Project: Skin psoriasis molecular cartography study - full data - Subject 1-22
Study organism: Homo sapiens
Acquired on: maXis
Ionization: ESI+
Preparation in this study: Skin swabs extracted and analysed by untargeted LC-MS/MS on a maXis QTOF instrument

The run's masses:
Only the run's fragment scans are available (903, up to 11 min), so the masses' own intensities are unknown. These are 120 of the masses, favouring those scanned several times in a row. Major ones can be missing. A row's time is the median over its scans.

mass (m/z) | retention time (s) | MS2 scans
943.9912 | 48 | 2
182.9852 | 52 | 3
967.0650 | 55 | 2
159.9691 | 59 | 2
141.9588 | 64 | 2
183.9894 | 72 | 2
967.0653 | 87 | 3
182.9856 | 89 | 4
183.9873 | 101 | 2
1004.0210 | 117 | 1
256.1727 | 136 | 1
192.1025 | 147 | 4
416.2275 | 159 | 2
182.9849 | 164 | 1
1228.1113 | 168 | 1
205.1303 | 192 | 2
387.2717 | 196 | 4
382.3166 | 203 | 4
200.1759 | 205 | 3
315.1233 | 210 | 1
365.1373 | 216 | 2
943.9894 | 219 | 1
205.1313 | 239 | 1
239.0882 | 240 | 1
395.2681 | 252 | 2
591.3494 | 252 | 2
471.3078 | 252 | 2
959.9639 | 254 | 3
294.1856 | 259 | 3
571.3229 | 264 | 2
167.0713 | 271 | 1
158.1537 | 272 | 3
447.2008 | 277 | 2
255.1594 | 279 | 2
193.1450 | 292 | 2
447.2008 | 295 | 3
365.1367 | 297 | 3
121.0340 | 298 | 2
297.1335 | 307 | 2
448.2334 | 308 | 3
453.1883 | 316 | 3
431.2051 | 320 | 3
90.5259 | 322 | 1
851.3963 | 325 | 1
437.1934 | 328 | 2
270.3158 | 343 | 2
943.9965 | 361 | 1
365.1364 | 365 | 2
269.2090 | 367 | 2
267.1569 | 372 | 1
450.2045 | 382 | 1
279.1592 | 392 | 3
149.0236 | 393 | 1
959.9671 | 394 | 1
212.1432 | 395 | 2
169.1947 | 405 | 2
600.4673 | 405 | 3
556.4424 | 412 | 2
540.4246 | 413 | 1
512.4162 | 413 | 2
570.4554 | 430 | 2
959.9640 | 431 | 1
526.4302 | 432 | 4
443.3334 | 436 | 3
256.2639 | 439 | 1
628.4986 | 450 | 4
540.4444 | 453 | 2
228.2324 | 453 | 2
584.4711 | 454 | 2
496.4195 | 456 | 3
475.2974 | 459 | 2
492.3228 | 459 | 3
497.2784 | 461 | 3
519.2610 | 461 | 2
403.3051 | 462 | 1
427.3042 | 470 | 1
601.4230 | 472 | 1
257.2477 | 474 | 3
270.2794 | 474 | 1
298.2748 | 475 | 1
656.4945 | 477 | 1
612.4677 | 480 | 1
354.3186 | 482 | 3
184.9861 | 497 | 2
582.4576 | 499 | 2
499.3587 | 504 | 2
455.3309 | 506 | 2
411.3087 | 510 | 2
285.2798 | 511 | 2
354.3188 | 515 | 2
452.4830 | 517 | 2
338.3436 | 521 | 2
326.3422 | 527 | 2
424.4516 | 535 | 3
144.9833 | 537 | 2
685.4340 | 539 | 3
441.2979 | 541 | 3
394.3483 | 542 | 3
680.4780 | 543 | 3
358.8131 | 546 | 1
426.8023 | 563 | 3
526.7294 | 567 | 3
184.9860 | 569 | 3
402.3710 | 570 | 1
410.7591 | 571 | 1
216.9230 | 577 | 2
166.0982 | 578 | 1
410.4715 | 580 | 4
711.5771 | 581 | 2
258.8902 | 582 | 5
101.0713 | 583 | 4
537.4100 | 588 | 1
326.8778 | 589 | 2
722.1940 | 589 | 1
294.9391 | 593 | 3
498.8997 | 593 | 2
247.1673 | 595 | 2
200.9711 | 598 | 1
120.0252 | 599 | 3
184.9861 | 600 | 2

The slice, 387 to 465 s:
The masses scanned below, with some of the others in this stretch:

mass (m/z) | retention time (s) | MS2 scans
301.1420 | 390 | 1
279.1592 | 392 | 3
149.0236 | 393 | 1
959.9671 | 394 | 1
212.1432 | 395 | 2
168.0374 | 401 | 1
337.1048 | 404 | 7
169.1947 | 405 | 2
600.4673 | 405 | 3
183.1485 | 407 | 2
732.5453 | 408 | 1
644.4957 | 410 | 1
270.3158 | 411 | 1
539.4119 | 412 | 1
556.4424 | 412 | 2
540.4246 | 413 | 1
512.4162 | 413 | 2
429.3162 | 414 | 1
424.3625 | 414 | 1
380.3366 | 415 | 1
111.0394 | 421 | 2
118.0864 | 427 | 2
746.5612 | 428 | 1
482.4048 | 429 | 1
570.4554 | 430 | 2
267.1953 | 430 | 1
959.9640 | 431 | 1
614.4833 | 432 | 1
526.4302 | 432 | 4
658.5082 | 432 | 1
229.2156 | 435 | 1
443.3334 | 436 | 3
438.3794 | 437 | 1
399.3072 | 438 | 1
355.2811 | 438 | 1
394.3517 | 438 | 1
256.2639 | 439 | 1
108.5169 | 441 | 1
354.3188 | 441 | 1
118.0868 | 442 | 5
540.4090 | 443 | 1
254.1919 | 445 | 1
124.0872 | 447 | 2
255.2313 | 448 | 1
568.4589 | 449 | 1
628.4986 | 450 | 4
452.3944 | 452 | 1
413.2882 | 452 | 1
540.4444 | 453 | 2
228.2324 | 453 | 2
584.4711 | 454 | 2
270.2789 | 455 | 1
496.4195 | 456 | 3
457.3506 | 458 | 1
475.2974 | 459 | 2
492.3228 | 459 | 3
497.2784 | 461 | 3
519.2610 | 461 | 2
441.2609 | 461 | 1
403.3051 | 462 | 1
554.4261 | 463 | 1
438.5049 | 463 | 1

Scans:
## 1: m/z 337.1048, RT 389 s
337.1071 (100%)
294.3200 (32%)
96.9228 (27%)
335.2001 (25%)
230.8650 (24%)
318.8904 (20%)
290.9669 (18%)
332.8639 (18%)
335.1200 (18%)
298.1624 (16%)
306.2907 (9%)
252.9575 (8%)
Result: Tentative composition C18H18NaO5+. Another ion of the same compound would help confirm this. Much of the strong signal is not assigned to this ion.

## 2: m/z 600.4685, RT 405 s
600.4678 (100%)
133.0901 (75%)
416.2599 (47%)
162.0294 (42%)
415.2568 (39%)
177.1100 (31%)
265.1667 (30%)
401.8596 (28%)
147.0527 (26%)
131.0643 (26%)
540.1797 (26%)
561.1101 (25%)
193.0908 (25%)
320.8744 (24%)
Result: Composition C30H66NO10+; not identified further. This scan alone may not settle the call. Much of the strong signal is not assigned to this ion.

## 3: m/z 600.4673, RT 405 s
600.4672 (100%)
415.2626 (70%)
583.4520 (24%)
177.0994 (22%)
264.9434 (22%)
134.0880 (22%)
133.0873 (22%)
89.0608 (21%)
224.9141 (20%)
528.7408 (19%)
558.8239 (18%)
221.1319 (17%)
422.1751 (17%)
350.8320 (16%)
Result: Assigned product ions: 221.1319 C17H17+, 89.0608 C4H9O2+. Tentative composition C30H66NO10+. Much of the strong signal is not assigned to this ion.

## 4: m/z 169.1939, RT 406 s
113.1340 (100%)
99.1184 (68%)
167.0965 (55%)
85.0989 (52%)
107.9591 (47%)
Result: Tentative composition C12H25+. This scan alone may not settle the call. Much of the strong signal is not assigned to this ion.

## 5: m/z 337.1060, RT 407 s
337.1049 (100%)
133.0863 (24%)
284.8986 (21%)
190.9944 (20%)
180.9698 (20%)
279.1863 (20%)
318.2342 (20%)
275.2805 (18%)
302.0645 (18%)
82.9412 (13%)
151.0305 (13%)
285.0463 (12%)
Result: Tentative composition C18H18NaO5+. Another ion of the same compound would help confirm this.

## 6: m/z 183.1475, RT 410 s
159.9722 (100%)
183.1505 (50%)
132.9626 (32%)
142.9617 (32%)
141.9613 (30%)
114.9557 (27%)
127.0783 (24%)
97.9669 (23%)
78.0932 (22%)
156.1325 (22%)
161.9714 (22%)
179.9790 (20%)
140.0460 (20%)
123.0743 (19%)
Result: Tentative composition C10H19N2O+. The call may need more than this one scan. Much of the strong signal is not assigned to this ion.

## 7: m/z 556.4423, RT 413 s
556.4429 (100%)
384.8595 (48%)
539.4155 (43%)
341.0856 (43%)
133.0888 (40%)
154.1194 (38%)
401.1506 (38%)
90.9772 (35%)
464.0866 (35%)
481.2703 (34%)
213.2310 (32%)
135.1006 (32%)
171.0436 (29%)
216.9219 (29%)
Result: Fragment formulas: 539.4155 C28H59O9+, 135.1006 C6H15O3+. Tentative composition C28H62NO9+. Much of the strong signal is not assigned to this ion.

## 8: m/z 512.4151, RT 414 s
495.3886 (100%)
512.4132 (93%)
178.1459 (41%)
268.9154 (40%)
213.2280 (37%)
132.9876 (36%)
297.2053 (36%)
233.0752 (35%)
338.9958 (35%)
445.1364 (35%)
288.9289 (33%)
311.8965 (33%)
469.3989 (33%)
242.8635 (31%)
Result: Composition C26H58NO8+; not identified further. This scan alone may not settle the call. Much of the strong signal is not assigned to this ion.

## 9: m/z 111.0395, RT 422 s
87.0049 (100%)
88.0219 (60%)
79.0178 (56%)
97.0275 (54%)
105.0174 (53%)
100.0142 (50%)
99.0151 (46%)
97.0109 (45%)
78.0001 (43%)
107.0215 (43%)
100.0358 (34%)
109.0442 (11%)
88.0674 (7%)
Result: Unassigned.

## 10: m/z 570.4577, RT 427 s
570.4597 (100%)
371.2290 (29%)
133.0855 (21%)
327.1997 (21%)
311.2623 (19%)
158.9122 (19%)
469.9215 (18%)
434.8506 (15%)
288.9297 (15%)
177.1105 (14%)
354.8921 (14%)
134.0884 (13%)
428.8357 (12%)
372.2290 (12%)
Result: Tentative composition C29H64NO9+. This scan alone may not settle the call.

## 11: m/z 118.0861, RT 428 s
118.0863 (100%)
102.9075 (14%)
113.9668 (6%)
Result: Tentative composition C5H12NO2+. This scan alone may not settle the call.

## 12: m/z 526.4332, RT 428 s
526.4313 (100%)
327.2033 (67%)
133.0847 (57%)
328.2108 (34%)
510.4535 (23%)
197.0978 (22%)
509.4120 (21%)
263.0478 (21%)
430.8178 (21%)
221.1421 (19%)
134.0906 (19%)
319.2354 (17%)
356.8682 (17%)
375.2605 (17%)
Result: Tentative composition C27H60NO8+. The call may need more than this one scan.

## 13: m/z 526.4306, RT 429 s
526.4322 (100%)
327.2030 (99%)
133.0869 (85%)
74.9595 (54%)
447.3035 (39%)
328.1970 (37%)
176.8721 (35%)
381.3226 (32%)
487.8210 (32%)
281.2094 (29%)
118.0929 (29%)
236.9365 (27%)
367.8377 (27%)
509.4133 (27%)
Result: Tentative composition C27H60NO8+. The call may need more than this one scan.

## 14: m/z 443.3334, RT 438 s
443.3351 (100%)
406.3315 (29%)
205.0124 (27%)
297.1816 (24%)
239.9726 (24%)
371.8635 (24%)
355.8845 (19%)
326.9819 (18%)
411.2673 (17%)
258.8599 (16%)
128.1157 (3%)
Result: Tentative composition C23H48NaO6+. Another ion of the same compound would help confirm this.

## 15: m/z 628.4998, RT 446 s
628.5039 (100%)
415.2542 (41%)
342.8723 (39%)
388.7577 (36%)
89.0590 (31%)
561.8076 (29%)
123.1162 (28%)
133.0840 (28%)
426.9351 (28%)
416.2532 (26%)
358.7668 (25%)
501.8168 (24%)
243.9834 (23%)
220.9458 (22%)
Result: Tentative composition C32H70NO10+. This scan alone may not settle the call. Much of the strong signal is not assigned to this ion.

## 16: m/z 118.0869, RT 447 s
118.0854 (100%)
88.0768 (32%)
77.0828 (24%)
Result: Tentative composition C5H12NO2+. This scan alone may not settle the call. Confidence 0.84.

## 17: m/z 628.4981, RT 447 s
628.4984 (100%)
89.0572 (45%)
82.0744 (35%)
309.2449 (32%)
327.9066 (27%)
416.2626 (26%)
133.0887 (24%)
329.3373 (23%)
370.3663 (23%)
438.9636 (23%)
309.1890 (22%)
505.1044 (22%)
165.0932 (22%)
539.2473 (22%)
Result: Tentative composition C32H70NO10+. This scan alone may not settle the call. Much of the strong signal is not assigned to this ion.

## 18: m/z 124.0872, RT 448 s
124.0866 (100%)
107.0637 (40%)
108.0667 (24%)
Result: Tentative composition C6H10N3+. This scan alone may not settle the call.

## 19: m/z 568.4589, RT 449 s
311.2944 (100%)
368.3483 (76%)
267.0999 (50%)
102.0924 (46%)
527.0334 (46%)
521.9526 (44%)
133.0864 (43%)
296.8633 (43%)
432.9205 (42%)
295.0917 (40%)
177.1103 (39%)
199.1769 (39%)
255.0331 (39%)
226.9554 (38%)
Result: Unknown.

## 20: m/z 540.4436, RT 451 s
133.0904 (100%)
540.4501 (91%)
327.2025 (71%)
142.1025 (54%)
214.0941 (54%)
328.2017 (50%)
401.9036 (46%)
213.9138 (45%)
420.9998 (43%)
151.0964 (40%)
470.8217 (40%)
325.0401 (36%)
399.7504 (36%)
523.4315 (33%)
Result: Tentative composition C28H62NO8+. This scan alone may not settle the call. Much of the strong signal is not assigned to this ion.

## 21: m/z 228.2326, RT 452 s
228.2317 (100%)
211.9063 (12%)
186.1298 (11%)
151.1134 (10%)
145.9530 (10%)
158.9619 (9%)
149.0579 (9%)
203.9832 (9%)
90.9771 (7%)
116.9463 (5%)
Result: Tentative composition C14H30NO+. This scan alone may not settle the call.

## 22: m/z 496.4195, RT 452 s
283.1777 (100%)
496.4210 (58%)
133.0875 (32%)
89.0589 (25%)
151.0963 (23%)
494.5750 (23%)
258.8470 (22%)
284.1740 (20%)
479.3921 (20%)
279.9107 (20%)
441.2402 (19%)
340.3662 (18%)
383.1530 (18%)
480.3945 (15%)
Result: Tentative composition C26H58NO7+. This scan alone may not settle the call.

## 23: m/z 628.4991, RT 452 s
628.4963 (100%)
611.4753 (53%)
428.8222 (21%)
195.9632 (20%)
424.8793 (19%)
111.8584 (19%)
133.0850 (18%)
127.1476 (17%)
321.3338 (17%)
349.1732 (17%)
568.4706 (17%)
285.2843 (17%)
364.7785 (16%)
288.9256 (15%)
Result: Tentative composition C32H70NO10+. This scan alone may not settle the call. Much of the strong signal is not assigned to this ion.

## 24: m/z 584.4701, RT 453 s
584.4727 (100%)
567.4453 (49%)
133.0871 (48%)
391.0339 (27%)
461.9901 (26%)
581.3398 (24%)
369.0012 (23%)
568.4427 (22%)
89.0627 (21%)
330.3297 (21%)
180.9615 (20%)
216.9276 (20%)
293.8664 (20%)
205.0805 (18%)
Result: Tentative composition C30H66NO9+. Much of the strong signal is not assigned to this ion.

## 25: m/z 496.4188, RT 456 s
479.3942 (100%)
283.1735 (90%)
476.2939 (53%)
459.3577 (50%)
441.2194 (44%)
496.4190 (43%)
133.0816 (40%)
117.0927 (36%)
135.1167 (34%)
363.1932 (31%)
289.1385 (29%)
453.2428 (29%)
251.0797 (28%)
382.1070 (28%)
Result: Fragment formulas: 479.3942 C26H55O7+, 283.1735 C12H27O7+, 135.1167 C10H15+. Tentative composition C26H58NO7+. Much of the strong signal is not assigned to this ion.

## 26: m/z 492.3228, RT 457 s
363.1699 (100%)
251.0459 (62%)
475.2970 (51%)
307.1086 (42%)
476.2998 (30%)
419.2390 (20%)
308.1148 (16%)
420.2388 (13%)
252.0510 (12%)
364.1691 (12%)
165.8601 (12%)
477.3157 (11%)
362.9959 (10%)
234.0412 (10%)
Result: Tentative composition C28H47NO4P+. Another ion of the same compound would help confirm this. Confidence 0.73.

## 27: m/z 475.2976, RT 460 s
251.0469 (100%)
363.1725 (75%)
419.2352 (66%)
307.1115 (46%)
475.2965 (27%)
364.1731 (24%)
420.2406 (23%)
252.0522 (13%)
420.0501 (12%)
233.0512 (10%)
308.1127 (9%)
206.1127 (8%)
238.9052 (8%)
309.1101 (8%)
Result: Fragment formulas: 419.2352 C24H36O4P+, 363.1725 C20H28O4P+, 307.1115 C16H20O4P+. C28H44O4P+; most likely C28H43O4P as [M+H]+. No structure assigned. Confidence 0.85. Class: Organic phosphoric acids and derivatives.

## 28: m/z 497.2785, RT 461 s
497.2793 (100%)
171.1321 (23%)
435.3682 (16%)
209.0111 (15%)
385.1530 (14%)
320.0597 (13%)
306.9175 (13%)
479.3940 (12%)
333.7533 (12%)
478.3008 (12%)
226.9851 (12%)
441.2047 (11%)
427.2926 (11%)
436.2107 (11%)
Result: Comes out with scan 27, and together they fit one molecule, C28H43O4P, as [M+H]+ there and [M+Na]+ here. That would make the ion C28H43NaO4P+.

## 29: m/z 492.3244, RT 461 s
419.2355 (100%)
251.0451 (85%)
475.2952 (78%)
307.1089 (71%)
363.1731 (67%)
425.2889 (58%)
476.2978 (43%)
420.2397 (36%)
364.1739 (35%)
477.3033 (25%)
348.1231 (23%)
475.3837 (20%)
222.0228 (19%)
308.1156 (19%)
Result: Comes out with scan 27, and the two masses fit one molecule, C28H43O4P, as [M+H]+ there and [M+NH4]+ here. That would make the ion C28H47NO4P+.

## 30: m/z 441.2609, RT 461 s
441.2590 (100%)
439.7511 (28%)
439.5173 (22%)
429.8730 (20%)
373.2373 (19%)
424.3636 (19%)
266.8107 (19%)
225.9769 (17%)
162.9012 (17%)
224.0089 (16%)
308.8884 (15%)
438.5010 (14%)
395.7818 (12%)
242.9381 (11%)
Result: Tentative composition C22H42KO6+. Another ion of the same compound would help confirm this.

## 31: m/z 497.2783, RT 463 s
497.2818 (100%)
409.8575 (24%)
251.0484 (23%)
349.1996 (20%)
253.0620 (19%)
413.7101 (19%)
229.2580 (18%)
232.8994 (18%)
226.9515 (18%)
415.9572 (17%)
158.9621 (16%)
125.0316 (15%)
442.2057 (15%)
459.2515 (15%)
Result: Elutes with scan 27, and the two masses fit one molecule, C28H43O4P, as [M+H]+ there and [M+Na]+ here. That would make the ion C28H43NaO4P+.

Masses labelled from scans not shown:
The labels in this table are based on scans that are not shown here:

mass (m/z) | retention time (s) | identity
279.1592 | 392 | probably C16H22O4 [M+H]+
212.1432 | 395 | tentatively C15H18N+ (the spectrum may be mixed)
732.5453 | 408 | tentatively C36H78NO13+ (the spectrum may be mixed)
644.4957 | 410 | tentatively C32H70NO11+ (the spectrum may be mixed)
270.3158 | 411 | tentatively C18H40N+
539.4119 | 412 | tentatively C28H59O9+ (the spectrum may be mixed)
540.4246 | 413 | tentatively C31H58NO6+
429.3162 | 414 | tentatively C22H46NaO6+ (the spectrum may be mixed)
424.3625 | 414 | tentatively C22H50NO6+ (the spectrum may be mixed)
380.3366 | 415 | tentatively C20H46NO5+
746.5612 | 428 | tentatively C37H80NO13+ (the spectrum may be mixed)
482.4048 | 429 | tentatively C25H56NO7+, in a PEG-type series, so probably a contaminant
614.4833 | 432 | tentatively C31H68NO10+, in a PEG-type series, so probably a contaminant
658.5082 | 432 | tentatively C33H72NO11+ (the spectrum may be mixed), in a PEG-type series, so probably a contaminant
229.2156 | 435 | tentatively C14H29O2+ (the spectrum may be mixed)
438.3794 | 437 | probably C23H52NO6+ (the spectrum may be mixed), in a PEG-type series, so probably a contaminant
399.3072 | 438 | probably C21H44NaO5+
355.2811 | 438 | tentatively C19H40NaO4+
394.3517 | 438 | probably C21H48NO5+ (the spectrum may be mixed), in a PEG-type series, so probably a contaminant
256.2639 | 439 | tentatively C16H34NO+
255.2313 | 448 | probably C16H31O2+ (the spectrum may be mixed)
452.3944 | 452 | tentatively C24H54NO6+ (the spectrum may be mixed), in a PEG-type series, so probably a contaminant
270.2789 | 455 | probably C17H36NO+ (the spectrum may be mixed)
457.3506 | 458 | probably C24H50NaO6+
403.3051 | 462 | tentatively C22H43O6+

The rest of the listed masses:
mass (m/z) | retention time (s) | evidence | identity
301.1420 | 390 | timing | probably [M+Na]+ of the molecule that gives 279.1592 (C16H22O4)
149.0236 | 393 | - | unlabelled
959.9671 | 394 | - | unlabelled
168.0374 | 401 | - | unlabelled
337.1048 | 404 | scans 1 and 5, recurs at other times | tentatively C18H18NaO5+ (the spectrum may be mixed) (perhaps background, or a peak's tail)
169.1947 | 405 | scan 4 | tentatively C12H25+ (the spectrum may be mixed)
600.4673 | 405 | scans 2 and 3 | probably C30H66NO10+ (the spectrum may be mixed)
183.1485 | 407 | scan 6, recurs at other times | tentatively C10H19N2O+ (the spectrum may be mixed) (perhaps background, or a peak's tail)
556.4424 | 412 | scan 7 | tentatively C28H62NO9+ (the spectrum may be mixed)
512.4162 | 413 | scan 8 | probably C26H58NO8+ (the spectrum may be mixed)
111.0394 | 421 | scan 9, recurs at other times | unlabelled (perhaps background, or a peak's tail)
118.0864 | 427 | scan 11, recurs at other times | tentatively C5H12NO2+ (perhaps background, or a peak's tail)
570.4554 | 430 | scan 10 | tentatively C29H64NO9+, in a PEG-type series, so probably a contaminant
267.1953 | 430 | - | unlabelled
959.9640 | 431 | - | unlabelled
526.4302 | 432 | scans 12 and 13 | tentatively C27H60NO8+, in a PEG-type series, so probably a contaminant
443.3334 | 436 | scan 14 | tentatively C23H48NaO6+
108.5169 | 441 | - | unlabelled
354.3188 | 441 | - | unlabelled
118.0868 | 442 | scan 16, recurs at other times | tentatively C5H12NO2+ (perhaps background, or a peak's tail)
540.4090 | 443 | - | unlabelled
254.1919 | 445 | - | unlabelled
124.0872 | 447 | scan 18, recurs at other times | tentatively C6H10N3+ (perhaps background, or a peak's tail)
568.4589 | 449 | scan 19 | unlabelled
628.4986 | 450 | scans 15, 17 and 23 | tentatively C32H70NO10+ (the spectrum may be mixed), in a PEG-type series, so probably a contaminant
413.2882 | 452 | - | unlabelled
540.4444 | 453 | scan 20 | tentatively C28H62NO8+ (the spectrum may be mixed), in a PEG-type series, so probably a contaminant
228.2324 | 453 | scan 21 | tentatively C14H30NO+
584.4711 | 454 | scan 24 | tentatively C30H66NO9+ (the spectrum may be mixed), in a PEG-type series, so probably a contaminant
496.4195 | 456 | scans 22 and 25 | tentatively C26H58NO7+, in a PEG-type series, so probably a contaminant
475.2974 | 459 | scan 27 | probably C28H43O4P [M+H]+
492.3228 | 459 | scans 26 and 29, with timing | probably [M+NH4]+ of the molecule that gives 475.2974 (C28H43O4P)
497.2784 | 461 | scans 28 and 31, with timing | probably [M+Na]+ of the molecule that gives 475.2974 (C28H43O4P)
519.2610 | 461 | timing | probably [M+2Na-H]+ of the molecule that gives 475.2974 (C28H43O4P)
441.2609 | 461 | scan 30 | tentatively C22H42KO6+
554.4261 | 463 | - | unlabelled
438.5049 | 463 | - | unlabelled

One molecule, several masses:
- At 392 s, 2 masses probably come from one molecule, C16H22O4: 279.1592 [M+H]+ and 301.1420 [M+Na]+.
- At 459 s, 4 masses probably come from one molecule, C28H43O4P: 475.2974 [M+H]+, 497.2784 [M+Na]+, 492.3228 [M+NH4]+ and 519.2610 [M+2Na-H]+.